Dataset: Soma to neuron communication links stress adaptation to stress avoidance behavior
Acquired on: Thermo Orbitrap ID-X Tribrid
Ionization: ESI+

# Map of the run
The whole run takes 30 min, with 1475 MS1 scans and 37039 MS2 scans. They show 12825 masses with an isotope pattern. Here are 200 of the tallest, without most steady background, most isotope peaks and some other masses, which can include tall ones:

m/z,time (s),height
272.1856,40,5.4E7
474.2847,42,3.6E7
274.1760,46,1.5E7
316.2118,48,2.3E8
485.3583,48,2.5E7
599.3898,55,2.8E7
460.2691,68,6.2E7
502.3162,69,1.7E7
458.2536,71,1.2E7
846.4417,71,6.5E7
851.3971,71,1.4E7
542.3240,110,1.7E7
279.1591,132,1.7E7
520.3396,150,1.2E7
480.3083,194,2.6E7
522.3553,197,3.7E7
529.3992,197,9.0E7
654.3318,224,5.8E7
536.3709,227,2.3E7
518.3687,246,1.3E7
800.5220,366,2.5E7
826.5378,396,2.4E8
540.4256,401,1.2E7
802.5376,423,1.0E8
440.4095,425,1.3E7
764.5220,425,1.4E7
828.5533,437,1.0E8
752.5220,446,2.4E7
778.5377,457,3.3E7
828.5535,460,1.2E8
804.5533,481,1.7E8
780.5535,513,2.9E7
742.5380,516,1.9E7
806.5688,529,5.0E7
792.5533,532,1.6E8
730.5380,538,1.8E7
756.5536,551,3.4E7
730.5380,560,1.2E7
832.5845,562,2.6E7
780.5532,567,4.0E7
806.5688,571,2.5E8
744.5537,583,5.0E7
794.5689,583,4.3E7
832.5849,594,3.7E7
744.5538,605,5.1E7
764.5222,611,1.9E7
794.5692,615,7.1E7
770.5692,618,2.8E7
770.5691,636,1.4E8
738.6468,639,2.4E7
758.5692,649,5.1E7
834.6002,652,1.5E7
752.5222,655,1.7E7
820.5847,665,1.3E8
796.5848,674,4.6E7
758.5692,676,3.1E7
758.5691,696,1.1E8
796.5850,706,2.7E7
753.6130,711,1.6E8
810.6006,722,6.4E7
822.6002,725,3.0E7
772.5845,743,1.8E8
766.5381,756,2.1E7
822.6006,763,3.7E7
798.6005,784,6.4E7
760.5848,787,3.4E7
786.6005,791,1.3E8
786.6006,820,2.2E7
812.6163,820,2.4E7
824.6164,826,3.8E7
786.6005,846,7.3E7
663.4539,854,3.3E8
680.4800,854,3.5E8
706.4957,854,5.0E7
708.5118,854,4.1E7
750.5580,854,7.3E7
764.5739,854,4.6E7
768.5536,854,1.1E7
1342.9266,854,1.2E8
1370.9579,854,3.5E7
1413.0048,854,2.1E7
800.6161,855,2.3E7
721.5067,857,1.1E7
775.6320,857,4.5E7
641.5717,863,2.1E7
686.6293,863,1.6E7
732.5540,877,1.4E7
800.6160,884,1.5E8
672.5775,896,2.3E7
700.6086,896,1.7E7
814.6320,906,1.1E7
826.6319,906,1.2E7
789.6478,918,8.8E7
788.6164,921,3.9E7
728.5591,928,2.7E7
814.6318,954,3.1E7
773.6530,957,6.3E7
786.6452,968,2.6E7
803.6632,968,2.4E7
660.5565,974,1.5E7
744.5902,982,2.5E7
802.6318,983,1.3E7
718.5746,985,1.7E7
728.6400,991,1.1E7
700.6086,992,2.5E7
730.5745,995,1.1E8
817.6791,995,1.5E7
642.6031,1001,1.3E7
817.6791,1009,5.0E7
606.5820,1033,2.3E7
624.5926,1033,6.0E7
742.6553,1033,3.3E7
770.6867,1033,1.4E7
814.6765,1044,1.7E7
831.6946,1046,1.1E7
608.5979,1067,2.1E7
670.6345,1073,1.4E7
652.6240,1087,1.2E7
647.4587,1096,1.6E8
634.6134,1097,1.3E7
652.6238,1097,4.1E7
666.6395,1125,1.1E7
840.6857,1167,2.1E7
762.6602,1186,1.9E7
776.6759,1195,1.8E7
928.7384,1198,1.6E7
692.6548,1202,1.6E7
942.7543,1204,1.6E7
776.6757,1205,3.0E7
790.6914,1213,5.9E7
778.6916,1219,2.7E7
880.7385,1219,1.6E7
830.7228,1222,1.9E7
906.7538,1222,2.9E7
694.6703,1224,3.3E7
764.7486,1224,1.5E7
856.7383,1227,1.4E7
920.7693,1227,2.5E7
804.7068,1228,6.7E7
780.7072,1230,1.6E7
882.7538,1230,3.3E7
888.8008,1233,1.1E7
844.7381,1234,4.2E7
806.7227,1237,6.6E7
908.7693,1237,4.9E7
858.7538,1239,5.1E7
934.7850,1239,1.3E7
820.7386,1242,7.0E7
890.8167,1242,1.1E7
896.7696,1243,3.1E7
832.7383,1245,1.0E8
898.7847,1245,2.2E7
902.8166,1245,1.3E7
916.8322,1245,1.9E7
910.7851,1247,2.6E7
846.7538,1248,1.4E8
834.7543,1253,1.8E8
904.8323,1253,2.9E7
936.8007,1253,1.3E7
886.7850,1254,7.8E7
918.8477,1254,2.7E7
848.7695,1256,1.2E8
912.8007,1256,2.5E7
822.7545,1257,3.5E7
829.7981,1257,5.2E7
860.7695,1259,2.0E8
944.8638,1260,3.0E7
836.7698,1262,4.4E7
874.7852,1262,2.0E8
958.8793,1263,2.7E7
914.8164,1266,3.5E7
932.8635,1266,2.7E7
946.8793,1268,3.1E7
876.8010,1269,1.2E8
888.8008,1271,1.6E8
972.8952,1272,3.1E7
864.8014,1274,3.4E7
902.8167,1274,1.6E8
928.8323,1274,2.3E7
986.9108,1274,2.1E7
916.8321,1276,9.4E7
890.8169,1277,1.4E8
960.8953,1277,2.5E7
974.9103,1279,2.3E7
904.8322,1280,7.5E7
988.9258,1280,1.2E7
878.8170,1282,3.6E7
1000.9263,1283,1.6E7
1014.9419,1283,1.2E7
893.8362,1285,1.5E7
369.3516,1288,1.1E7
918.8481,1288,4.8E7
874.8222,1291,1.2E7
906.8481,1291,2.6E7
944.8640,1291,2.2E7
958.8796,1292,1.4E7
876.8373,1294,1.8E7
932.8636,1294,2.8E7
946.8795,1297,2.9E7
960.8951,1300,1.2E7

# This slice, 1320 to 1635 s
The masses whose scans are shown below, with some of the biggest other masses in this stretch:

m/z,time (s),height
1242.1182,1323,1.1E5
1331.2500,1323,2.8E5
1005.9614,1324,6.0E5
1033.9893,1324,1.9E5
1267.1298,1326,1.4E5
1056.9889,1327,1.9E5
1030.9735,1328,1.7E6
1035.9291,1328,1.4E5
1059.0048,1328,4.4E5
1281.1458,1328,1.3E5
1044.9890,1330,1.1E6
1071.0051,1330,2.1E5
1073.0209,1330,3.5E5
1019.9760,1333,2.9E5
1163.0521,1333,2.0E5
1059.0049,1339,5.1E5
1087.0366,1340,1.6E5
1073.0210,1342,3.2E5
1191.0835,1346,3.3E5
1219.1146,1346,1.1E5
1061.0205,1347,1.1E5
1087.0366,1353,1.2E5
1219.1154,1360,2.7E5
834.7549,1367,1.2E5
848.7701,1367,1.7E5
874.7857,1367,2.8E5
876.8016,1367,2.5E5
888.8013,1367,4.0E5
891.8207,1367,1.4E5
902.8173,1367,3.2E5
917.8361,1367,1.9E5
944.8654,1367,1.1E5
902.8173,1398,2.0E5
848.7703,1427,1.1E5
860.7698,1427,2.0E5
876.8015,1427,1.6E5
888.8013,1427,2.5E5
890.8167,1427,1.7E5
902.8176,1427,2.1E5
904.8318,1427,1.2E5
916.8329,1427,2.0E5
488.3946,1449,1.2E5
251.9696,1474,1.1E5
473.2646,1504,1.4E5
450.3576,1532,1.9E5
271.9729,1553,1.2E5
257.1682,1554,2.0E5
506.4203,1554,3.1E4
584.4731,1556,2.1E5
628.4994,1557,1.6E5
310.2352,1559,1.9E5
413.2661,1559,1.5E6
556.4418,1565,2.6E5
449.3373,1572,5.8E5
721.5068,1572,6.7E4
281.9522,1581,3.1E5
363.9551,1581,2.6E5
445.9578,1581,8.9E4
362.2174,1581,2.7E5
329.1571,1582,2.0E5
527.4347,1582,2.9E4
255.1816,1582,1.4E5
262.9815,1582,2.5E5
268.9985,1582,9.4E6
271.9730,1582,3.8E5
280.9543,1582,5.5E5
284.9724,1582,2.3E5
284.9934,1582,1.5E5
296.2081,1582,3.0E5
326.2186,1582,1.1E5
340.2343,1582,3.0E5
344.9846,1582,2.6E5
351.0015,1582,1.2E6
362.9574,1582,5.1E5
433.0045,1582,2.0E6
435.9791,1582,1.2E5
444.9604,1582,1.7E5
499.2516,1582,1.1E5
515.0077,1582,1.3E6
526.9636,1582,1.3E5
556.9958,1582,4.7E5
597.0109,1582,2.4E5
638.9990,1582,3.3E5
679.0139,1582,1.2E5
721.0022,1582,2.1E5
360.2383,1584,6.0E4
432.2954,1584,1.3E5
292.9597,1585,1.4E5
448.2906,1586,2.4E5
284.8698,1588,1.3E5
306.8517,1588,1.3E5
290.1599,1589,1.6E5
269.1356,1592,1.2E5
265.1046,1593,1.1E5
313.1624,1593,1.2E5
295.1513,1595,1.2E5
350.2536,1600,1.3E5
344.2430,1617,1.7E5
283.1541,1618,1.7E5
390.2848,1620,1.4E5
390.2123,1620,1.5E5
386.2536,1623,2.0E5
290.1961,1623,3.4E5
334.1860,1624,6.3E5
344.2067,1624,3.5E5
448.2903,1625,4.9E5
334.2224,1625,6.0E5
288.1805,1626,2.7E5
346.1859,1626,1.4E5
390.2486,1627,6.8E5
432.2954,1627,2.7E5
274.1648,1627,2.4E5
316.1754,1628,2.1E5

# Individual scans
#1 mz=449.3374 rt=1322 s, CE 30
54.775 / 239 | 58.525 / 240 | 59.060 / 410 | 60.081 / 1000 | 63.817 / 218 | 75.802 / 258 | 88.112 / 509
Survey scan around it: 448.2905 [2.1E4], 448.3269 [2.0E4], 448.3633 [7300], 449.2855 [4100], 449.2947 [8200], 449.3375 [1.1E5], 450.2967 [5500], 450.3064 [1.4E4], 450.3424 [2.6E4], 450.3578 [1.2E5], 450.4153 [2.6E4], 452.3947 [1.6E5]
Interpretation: Tentative composition C26H45N2O4+. A better scan would help confirm this.
Peak formulas, by exact mass: 59.060: C2H7N2+; 60.081: C3H10N+; 88.112: C5H14N+

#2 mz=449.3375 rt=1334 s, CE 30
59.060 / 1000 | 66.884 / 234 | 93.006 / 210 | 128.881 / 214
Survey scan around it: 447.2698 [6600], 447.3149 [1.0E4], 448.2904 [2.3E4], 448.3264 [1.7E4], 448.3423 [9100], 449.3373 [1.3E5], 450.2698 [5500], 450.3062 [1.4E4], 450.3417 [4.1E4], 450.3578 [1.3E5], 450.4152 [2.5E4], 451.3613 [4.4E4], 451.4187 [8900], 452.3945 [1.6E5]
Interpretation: Tentative composition C26H45N2O4+. A better scan would help confirm this.
Peak formulas, by exact mass: 59.060: C2H7N2+

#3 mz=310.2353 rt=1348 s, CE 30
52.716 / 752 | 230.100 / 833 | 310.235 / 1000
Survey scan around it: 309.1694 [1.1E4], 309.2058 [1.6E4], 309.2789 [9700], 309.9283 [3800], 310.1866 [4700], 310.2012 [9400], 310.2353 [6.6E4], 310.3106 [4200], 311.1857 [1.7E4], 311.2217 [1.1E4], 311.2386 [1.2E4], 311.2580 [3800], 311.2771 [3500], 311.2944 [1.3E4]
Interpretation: The ion is C16H33NNaO3+. This ion alone may not settle the call. Much of the strong signal is not assigned to this ion.

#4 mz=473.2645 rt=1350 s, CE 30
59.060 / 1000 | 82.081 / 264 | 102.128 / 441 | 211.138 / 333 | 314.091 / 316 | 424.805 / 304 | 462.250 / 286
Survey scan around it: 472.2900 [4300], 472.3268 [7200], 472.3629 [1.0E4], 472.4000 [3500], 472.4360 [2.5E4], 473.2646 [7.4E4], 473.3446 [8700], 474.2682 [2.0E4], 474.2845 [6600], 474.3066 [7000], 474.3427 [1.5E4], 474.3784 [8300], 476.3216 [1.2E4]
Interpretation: Tentative composition C26H37N2O6+.

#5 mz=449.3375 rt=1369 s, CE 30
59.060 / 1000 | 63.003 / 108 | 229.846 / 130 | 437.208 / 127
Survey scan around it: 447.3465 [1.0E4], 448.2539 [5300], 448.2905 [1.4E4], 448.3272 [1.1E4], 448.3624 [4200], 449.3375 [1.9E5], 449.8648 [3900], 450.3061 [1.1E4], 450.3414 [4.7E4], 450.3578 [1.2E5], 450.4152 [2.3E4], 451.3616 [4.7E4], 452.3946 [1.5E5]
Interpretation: Tentative composition C26H45N2O4+. A better scan would help confirm this.
Peak formulas, by exact mass: 59.060: C2H7N2+

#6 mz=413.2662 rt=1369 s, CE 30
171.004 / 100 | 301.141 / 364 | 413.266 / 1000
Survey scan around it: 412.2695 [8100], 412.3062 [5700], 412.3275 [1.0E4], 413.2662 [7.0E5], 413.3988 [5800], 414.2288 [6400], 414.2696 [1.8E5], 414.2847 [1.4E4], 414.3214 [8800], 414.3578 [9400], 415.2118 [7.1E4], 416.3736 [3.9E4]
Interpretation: Tentative composition C24H38NaO4+. A better scan would help confirm this.
Candidates for C24H38O4 [M+Na]+, with the chance of each: Dioctyl Phthalate, CCCCCCCCOC(=O)c1ccccc1C(=O)OCCCCCCCC: 0.09; Diisooctyl phthalate, CC(C)CCCCCOC(=O)c1ccccc1C(=O)OCCCCCC(C)C: 0.08; not listed: 0.83
Peak formulas, by exact mass: 301.141: C16H22NaO4+; 413.266: precursor

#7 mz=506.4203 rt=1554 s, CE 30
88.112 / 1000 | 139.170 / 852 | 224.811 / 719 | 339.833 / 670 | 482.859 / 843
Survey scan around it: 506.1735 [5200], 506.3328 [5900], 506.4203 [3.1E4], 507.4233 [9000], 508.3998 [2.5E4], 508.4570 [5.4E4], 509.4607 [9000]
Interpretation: Tentative composition C31H56NO4+. Much of the strong signal is not assigned to this ion.

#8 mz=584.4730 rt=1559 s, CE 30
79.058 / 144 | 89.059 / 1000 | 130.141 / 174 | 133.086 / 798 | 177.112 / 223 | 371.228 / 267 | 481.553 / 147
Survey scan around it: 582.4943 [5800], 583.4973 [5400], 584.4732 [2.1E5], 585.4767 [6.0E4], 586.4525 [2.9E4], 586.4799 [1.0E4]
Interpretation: [M+NH4]+ of C30H62O9; a weak lead is CCCCCCCCCCCCCCOCCOCCOCCOCCOCCOCCOCCOCCO or something close to it. Likely class: Organooxygen compounds.
Peak formulas, by exact mass: 89.059: C4H9O2+; 133.086: C6H13O3+; 177.112: C8H17O4+; 371.228: C16H35O9+

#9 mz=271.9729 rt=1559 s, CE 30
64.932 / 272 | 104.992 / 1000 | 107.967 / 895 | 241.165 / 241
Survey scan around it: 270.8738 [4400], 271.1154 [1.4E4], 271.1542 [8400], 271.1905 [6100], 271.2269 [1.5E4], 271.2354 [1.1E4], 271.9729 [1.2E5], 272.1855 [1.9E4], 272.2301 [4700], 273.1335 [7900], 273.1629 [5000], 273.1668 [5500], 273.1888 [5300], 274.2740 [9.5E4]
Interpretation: Likely salt cluster ion: C4H6NO7Na4+.

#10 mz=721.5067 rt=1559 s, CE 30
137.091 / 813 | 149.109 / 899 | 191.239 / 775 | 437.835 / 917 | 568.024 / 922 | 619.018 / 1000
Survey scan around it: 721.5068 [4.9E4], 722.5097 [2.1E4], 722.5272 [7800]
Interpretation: Tentative composition C36H74NaO12+. This ion alone may not settle the call. Much of the strong signal is not assigned to this ion.

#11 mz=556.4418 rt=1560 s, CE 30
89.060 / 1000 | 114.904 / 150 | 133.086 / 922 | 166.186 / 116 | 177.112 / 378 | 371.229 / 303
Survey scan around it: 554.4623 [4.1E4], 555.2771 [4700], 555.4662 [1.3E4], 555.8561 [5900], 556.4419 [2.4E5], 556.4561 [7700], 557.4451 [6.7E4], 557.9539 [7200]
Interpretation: [M+NH4]+ of C28H58O9; probably Octaethylene glycol monododecyl ether, CCCCCCCCCCCCOCCOCCOCCOCCOCCOCCOCCOCCO or a near isomer. Likely class: Organooxygen compounds.
Peak formulas, by exact mass: 89.060: C4H9O2+; 133.086: C6H13O3+; 177.112: C8H17O4+

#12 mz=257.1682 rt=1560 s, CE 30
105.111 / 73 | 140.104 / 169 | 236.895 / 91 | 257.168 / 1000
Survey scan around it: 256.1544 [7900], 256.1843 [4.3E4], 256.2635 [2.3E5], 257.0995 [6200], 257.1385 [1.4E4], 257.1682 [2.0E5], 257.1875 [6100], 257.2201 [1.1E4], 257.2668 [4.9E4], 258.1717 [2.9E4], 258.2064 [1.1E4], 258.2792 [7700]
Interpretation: Tentative composition C13H25N2OS+. A better scan would help confirm this.

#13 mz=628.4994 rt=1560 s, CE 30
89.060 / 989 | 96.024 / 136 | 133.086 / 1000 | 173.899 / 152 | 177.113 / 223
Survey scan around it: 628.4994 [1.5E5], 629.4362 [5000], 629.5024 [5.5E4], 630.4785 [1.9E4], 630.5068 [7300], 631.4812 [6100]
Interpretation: [M+NH4]+ of C32H66O10; a weak lead is CCCCCCCCCCCCCCOCCOCCOCCOCCOCCOCCOCCOCCOCCO or something close to it. Likely class: Organooxygen compounds.
Peak formulas, by exact mass: 89.060: C4H9O2+; 133.086: C6H13O3+; 177.113: C8H17O4+

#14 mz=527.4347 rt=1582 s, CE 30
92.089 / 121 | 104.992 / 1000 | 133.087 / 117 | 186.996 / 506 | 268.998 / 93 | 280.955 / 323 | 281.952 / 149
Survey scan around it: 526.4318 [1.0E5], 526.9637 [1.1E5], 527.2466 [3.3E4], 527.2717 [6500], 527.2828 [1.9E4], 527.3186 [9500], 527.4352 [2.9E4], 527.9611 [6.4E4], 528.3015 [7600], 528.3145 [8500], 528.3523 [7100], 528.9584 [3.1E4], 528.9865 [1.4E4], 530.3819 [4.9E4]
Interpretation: The ion is C27H60NO8+. What was isolated is the M+1 isotope of that ion. The spectrum may be mixed.

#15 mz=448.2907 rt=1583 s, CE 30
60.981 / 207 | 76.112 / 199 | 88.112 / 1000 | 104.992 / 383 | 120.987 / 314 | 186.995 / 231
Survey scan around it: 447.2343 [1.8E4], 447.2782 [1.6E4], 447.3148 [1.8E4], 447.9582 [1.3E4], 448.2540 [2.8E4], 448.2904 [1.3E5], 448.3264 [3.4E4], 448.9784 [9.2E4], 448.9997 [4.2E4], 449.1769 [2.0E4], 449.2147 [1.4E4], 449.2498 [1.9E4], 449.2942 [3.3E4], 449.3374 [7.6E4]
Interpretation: The ion is C22H42NO8+. A better scan would help confirm this. Much of the strong signal is not assigned to this ion. The spectrum may be mixed.

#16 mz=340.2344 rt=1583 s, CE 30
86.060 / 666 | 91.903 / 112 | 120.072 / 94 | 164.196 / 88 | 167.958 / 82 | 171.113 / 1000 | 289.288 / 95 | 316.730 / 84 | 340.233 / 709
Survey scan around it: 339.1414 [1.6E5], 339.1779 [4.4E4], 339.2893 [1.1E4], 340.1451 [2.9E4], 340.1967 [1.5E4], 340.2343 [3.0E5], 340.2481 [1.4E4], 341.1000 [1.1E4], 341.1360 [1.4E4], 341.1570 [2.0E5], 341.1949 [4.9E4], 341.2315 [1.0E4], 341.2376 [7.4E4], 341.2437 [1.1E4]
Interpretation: Ranked ion formulas (unconfirmed): C16H30N5O3+ 0.39. By mass alone: 171.113 C8H15N2O2+, 86.060 C4H8NO+.

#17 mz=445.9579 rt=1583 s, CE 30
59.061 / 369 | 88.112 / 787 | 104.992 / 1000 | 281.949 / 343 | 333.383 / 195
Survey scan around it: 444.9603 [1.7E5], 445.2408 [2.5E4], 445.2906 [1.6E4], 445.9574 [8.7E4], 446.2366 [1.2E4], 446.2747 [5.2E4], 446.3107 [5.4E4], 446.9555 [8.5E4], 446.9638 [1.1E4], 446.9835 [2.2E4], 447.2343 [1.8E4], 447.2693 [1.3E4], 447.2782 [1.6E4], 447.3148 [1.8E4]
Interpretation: By mass alone: 88.112 C5H14N+, 59.061 C2H7N2+. The spectrum may be mixed.

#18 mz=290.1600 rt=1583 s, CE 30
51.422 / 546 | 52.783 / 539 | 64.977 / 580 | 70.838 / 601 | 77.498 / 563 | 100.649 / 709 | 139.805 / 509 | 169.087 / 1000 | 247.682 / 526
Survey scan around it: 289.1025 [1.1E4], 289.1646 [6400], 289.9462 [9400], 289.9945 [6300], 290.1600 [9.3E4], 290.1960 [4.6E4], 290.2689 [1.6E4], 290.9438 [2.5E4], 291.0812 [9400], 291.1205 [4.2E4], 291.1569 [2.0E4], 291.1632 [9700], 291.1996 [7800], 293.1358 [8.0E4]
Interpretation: The ion is C13H24NO6+. A better scan would help confirm this. Much of the strong signal is not assigned to this ion. The spectrum may be mixed.

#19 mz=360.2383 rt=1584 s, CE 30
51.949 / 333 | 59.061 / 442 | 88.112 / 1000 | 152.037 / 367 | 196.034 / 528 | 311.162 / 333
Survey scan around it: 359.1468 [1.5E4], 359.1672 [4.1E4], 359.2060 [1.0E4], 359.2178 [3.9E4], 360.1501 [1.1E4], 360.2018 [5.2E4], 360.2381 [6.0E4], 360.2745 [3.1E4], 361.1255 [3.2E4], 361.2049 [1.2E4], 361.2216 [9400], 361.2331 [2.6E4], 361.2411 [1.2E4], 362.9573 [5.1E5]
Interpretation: Tentative composition C18H34NO6+. A better scan would help confirm this. Much of the strong signal is not assigned to this ion. The spectrum may be mixed.

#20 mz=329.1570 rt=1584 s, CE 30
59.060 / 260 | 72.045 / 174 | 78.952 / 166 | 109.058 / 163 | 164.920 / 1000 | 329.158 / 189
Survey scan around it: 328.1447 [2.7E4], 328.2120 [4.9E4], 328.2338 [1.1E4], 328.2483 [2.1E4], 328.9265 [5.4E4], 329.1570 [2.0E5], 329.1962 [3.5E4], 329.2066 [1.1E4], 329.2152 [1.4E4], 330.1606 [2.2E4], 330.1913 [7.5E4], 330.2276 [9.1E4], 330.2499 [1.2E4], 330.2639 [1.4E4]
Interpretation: Tentative composition C14H26NaO7+. This ion alone may not settle the call. Much of the strong signal is not assigned to this ion.

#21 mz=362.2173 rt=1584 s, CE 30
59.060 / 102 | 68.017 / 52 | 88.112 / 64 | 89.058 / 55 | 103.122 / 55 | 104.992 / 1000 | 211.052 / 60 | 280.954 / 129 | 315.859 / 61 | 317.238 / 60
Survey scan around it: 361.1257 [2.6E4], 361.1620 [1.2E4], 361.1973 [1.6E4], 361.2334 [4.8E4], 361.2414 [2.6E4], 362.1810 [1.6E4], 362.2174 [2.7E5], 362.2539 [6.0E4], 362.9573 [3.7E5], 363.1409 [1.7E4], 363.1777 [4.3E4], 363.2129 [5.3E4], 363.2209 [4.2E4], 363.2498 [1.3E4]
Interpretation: By mass alone: 88.112 C5H14N+, 59.060 C2H7N2+. The spectrum may be mixed.

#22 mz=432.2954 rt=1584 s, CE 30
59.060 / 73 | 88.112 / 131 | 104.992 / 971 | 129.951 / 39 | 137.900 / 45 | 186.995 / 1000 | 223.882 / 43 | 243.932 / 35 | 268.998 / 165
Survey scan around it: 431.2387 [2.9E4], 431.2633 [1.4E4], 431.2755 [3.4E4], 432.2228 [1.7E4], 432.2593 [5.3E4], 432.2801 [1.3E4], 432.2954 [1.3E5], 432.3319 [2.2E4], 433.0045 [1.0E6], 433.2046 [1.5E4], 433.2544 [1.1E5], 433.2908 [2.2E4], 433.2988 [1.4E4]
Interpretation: By mass alone: 88.112 C5H14N+, 59.060 C2H7N2+. The spectrum may be mixed.

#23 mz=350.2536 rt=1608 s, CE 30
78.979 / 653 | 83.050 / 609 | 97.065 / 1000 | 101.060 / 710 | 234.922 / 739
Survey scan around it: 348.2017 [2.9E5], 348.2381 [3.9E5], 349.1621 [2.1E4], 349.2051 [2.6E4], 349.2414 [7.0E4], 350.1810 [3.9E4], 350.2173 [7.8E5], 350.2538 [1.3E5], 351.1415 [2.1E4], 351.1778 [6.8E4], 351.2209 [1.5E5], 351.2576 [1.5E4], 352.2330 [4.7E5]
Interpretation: The ion is C17H36NO6+.
Peak formulas, by exact mass: 83.050: C5H7O+; 97.065: C6H9O+; 101.060: C5H9O2+

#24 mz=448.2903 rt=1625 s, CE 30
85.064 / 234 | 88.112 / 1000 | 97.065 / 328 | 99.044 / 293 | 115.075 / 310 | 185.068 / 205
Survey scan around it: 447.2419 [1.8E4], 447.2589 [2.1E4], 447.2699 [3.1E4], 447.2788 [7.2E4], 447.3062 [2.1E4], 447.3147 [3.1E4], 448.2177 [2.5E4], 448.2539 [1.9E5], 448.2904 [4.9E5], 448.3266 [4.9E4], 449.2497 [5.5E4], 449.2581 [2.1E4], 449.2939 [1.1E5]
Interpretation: Tentative composition C22H42NO8+.
Peak formulas, by exact mass: 85.064: C5H9O+; 88.112: C5H14N+; 97.065: C6H9O+; 99.044: C5H7O2+; 115.075: C6H11O2+; 185.068: C8H11NO4+•

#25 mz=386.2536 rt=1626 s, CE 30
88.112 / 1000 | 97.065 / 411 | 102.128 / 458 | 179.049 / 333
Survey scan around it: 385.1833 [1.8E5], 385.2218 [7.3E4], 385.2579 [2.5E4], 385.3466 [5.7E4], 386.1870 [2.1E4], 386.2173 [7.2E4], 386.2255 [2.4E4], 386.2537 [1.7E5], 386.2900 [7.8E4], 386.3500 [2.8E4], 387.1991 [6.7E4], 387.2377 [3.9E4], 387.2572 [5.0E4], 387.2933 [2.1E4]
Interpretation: Tentative composition C20H36NO6+. The spectrum may be mixed.
Peak formulas, by exact mass: 88.112: C5H14N+; 97.065: C6H9O+; 102.128: C6H16N+; 179.049: C13H7O+

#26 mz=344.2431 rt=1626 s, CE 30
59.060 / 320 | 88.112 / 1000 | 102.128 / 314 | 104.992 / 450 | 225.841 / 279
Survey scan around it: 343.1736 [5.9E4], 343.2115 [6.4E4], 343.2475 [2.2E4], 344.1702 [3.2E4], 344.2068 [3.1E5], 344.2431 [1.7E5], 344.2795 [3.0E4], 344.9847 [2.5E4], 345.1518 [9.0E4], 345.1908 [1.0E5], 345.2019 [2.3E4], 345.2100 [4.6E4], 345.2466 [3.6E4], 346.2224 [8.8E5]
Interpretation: Tentative composition C18H34NO5+. A better scan would help confirm this. The spectrum may be mixed.
Peak formulas, by exact mass: 88.112: C5H14N+; 102.128: C6H16N+

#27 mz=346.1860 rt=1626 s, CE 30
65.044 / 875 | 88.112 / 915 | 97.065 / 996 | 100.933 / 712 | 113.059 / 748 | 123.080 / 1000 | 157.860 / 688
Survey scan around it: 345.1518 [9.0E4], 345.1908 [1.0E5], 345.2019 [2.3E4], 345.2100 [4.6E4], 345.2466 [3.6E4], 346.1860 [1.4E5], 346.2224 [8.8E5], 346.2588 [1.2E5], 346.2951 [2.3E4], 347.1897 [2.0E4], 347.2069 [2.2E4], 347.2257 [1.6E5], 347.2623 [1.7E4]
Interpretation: Tentative composition C16H28NO7+. The spectrum may be mixed.
Peak formulas, by exact mass: 88.112: C5H14N+; 97.065: C6H9O+; 113.059: C6H9O2+; 123.080: C8H11O+

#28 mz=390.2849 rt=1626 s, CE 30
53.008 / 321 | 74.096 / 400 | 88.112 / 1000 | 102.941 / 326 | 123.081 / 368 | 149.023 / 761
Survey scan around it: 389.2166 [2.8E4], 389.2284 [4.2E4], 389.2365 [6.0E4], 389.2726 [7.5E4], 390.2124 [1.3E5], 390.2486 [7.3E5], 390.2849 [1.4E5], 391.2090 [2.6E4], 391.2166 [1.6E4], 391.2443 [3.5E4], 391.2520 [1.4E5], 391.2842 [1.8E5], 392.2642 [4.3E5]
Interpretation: Tentative composition C20H40NO6+. A better scan would help confirm this. The spectrum may be mixed.
Peak formulas, by exact mass: 74.096: C4H12N+; 88.112: C5H14N+; 123.081: C8H11O+; 149.023: C8H5O3+

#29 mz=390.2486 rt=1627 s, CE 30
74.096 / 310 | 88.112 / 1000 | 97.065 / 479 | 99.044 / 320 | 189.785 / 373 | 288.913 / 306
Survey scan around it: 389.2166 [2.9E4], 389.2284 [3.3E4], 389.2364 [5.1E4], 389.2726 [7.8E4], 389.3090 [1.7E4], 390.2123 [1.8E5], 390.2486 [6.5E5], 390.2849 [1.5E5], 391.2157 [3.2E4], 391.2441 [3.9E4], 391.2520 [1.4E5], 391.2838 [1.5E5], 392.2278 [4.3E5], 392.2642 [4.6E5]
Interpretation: Tentative composition C19H36NO7+. A better scan would help confirm this.
Peak formulas, by exact mass: 74.096: C4H12N+; 88.112: C5H14N+; 97.065: C6H9O+; 99.044: C5H7O2+

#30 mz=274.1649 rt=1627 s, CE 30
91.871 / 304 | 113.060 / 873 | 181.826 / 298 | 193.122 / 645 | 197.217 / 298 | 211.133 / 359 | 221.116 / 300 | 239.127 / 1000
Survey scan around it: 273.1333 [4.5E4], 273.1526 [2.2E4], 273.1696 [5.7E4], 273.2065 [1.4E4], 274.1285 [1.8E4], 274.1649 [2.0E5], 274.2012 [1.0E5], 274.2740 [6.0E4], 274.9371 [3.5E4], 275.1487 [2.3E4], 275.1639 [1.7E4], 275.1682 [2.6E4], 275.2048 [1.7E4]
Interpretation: Ion C13H24NO5+, likely [M+NH4]+ of C13H20O5; structure open.
Peak formulas, by exact mass: 113.060: C6H9O2+; 193.122: C12H17O2+; 211.133: C12H19O3+; 221.116: C13H17O3+; 239.127: C13H19O4+

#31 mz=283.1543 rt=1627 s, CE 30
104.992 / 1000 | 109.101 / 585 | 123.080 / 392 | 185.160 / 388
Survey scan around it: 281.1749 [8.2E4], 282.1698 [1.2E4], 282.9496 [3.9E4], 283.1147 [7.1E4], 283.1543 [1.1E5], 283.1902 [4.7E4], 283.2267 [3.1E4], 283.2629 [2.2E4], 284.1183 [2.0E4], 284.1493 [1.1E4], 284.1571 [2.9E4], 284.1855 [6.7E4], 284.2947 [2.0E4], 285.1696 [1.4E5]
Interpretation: The ion is C15H23O5+. Possibly formed in the source. Much of the strong signal is not assigned to this ion. The spectrum may be mixed.

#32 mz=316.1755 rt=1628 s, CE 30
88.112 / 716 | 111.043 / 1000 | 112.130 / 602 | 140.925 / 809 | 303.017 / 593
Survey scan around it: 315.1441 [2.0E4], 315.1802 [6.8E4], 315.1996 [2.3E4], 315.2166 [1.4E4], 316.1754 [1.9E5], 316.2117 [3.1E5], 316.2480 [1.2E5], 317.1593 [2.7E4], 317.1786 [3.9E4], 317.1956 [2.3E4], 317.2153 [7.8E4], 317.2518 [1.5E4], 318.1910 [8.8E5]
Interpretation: The ion is C15H26NO6+. A better scan would help confirm this. Much of the strong signal is not assigned to this ion. The spectrum may be mixed.

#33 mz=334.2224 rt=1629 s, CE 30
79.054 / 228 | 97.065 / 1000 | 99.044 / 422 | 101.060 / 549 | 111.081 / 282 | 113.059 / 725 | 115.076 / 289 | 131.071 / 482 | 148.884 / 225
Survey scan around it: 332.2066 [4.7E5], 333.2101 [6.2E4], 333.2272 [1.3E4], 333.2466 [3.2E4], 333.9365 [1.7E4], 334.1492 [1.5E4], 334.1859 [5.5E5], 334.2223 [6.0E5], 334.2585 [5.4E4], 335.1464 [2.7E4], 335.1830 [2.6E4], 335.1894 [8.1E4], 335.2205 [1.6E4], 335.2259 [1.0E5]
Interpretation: Ion C16H32NO6+, likely [M+NH4]+ of C16H28O6; structure open. The spectrum may be mixed.
Peak formulas, by exact mass: 79.054: C6H7+; 97.065: C6H9O+; 99.044: C5H7O2+; 101.060: C5H9O2+; 111.081: C7H11O+; 113.059: C6H9O2+; 115.076: C6H11O2+; 131.071: C6H11O3+

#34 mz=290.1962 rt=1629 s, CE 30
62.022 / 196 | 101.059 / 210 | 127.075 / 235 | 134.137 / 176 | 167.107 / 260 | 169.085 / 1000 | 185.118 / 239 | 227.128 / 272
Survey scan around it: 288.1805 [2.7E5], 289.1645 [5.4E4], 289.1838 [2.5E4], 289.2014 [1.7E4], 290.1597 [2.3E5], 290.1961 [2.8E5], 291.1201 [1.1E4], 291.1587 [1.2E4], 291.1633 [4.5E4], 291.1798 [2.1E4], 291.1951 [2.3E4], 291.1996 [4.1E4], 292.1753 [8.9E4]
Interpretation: Ion C14H28NO5+, likely [M+NH4]+ of C14H24O5; structure open. Much of the strong signal is not assigned to this ion.

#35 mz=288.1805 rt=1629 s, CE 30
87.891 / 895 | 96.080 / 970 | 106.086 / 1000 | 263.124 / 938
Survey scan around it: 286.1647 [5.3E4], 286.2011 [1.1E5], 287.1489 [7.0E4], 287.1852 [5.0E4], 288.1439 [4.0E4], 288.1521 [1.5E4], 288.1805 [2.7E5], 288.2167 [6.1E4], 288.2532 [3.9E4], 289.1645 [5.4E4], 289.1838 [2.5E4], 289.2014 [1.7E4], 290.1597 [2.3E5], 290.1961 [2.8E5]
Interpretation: Tentative composition C14H26NO5+.
Peak formulas, by exact mass: 96.080: C6H10N+; 106.086: C4H12NO2+

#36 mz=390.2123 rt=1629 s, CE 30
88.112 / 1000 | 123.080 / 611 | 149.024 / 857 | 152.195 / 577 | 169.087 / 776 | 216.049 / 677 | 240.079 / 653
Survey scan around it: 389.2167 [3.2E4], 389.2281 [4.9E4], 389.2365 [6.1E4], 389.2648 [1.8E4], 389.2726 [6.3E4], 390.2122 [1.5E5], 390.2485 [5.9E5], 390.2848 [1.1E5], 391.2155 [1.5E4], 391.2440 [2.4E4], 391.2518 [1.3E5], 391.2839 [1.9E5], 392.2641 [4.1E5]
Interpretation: Tentative composition C18H32NO8+. A better scan would help confirm this. The spectrum may be mixed.
Peak formulas, by exact mass: 123.080: C8H11O+; 149.024: C8H5O3+; 169.087: C9H13O3+

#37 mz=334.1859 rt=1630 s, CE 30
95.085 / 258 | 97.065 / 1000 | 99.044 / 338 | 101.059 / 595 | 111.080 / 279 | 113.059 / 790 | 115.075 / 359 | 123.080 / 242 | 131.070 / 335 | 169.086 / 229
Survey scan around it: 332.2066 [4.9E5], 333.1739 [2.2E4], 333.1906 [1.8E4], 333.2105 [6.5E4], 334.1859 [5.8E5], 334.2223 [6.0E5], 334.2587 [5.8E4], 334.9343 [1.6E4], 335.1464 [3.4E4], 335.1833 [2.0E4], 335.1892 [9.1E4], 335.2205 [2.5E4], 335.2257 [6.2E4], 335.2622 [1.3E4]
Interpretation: Ion C15H28NO7+, likely [M+NH4]+ of C15H24O7; structure open.
Peak formulas, by exact mass: 95.085: C7H11+; 97.065: C6H9O+; 99.044: C5H7O2+; 101.059: C5H9O2+; 111.080: C7H11O+; 113.059: C6H9O2+; 115.075: C6H11O2+; 123.080: C8H11O+; 131.070: C6H11O3+; 169.086: C9H13O3+

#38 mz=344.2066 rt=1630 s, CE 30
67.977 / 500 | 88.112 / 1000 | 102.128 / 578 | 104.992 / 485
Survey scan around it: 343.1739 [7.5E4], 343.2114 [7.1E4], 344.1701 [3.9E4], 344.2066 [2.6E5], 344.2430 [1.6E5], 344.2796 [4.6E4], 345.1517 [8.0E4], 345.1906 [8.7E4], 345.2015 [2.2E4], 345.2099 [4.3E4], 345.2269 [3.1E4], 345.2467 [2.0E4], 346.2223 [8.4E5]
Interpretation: Tentative composition C17H30NO6+. A better scan would help confirm this. The spectrum may be mixed.
Peak formulas, by exact mass: 88.112: C5H14N+; 102.128: C6H16N+

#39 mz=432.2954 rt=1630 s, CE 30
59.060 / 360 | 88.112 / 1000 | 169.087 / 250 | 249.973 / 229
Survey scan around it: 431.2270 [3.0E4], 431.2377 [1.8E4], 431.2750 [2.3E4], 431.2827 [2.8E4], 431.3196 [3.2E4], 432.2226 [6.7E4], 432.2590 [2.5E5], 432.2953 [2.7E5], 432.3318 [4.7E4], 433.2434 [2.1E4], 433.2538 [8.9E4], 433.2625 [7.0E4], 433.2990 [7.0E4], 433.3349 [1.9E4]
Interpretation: Tentative composition C22H42NO7+. A better scan would help confirm this. The spectrum may be mixed.
Peak formulas, by exact mass: 88.112: C5H14N+; 169.087: C9H13O3+

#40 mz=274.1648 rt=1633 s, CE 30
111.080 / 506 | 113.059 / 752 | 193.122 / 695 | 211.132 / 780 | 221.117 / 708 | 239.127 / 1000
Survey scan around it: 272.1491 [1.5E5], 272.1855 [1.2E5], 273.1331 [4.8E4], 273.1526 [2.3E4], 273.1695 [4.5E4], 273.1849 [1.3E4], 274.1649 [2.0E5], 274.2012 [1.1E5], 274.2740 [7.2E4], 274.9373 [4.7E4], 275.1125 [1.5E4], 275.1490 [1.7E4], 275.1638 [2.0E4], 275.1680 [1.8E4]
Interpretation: Ion C13H24NO5+, likely [M+NH4]+ of C13H20O5; structure open.
Candidates for C13H20O5 [M+NH4]+, with the chance of each: CC1CC(C)(C2OC(=O)C(C)C(O)C2C)OC1=O: 0.19; CC(=O)C1(C)CC2(O)CC(C)(C(C)=O)OC2(C)O1: 0.08; not listed: 0.73
Peak formulas, by exact mass: 111.080: C7H11O+; 113.059: C6H9O2+; 193.122: C12H17O2+; 211.132: C12H19O3+; 221.117: C13H17O3+; 239.127: C13H19O4+

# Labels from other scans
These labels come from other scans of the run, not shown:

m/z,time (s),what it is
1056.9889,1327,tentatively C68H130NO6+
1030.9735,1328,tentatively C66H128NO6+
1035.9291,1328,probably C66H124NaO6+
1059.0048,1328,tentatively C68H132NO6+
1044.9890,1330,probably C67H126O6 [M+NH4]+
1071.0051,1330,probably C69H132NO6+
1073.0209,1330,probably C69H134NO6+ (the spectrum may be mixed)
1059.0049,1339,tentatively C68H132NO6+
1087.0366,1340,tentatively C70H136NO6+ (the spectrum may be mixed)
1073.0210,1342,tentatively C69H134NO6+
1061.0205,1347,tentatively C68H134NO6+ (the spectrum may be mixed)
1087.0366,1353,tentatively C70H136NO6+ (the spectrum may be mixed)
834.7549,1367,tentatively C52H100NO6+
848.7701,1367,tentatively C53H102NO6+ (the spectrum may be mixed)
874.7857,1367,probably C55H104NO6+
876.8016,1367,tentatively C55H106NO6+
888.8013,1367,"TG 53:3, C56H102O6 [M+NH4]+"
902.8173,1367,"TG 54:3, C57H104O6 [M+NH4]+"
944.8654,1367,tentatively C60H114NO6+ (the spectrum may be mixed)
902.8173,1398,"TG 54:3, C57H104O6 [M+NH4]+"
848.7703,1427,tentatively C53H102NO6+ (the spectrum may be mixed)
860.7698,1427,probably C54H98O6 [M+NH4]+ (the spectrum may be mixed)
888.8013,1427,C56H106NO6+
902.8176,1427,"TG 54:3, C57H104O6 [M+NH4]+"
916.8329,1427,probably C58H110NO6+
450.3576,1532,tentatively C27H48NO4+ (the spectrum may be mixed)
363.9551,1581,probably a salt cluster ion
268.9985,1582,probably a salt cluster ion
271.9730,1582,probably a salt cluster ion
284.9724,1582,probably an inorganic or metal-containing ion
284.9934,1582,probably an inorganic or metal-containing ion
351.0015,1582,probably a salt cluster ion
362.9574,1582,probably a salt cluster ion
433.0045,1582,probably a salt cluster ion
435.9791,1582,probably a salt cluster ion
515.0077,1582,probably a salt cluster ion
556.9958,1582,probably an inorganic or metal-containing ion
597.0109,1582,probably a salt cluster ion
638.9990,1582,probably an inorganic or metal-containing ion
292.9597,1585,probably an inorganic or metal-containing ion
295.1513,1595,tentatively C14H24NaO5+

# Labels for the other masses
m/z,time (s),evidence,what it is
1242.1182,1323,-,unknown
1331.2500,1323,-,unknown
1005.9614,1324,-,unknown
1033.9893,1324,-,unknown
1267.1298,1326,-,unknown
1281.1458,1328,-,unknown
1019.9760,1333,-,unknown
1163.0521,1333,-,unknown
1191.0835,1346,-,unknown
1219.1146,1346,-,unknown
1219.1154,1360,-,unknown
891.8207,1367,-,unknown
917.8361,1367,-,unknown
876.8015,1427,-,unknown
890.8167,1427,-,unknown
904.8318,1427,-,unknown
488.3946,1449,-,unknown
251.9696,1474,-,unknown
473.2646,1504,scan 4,tentatively C26H37N2O6+
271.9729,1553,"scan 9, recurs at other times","probably a salt cluster ion (perhaps background, or a peak's tail)"
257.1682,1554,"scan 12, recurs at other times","tentatively C13H25N2OS+ (perhaps background, or a peak's tail)"
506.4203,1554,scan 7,tentatively C31H56NO4+ (the spectrum may be mixed)
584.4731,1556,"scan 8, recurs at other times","tentatively CCCCCCCCCCCCCCOCCOCCOCCOCCOCCOCCOCCOCCO or an isomer, C30H62O9 [M+NH4]+, usually a lab contaminant (perhaps background, or a peak's tail)"
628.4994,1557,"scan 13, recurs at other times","tentatively CCCCCCCCCCCCCCOCCOCCOCCOCCOCCOCCOCCOCCOCCO or an isomer, C32H66O10 [M+NH4]+, usually a lab contaminant (perhaps background, or a peak's tail)"
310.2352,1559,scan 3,probably C16H33NNaO3+ (the spectrum may be mixed)
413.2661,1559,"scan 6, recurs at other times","tentatively C24H38NaO4+ (perhaps background, or a peak's tail)"
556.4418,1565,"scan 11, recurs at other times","likely Octaethylene glycol monododecyl ether or an isomer, C28H58O9 [M+NH4]+, usually a lab contaminant (perhaps background, or a peak's tail)"
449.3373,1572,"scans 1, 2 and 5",tentatively C26H45N2O4+
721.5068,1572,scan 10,tentatively C36H74NaO12+ (the spectrum may be mixed)
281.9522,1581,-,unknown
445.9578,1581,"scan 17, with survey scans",probably an isotope peak of 444.9604
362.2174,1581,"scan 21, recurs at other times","unknown (perhaps background, or a peak's tail)"
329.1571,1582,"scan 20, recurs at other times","tentatively C14H26NaO7+ (the spectrum may be mixed) (perhaps background, or a peak's tail)"
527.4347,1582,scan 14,perhaps an isotope peak of C27H60NO8+
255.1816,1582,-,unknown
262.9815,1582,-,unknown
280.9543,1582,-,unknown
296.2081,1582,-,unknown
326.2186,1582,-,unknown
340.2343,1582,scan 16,unknown
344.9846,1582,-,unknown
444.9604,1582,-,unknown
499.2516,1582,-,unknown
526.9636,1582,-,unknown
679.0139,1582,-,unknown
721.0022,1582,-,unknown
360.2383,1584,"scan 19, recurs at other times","tentatively C18H34NO6+ (the spectrum may be mixed) (perhaps background, or a peak's tail)"
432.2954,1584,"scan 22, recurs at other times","unknown (perhaps background, or a peak's tail)"
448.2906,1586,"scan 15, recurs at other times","probably C22H42NO8+ (the spectrum may be mixed) (perhaps background, or a peak's tail)"
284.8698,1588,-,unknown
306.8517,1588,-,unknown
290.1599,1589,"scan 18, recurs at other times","probably C13H24NO6+ (the spectrum may be mixed) (perhaps background, or a peak's tail)"
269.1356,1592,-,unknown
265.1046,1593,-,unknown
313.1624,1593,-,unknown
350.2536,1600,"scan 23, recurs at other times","C17H36NO6+ (perhaps background, or a peak's tail)"
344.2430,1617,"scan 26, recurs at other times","tentatively C18H34NO5+ (the spectrum may be mixed) (perhaps background, or a peak's tail)"
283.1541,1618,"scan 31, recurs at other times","probably C15H23O5+ (the spectrum may be mixed) (perhaps background, or a peak's tail)"
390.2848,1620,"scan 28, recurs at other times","tentatively C20H40NO6+ (the spectrum may be mixed) (perhaps background, or a peak's tail)"
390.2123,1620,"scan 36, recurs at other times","tentatively C18H32NO8+ (the spectrum may be mixed) (perhaps background, or a peak's tail)"
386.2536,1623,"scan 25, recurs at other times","tentatively C20H36NO6+ (the spectrum may be mixed) (perhaps background, or a peak's tail)"
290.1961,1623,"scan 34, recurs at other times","probably C14H24O5 [M+NH4]+ (the spectrum may be mixed) (perhaps background, or a peak's tail)"
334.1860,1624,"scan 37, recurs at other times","probably C15H24O7 [M+NH4]+ (perhaps background, or a peak's tail)"
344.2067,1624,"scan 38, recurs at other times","tentatively C17H30NO6+ (the spectrum may be mixed) (perhaps background, or a peak's tail)"
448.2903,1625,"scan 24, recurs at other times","tentatively C22H42NO8+ (perhaps background, or a peak's tail)"
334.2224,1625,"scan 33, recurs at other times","probably C16H28O6 [M+NH4]+ (the spectrum may be mixed) (perhaps background, or a peak's tail)"
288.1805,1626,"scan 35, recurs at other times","tentatively C14H26NO5+ (perhaps background, or a peak's tail)"
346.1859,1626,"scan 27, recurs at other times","tentatively C16H28NO7+ (the spectrum may be mixed) (perhaps background, or a peak's tail)"
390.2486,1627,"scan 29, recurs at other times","tentatively C19H36NO7+ (perhaps background, or a peak's tail)"
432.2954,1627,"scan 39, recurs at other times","tentatively C22H42NO7+ (the spectrum may be mixed) (perhaps background, or a peak's tail)"
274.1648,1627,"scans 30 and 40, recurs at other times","probably C13H20O5 [M+NH4]+ (perhaps background, or a peak's tail)"
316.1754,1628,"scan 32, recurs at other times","probably C15H26NO6+ (the spectrum may be mixed) (perhaps background, or a peak's tail)"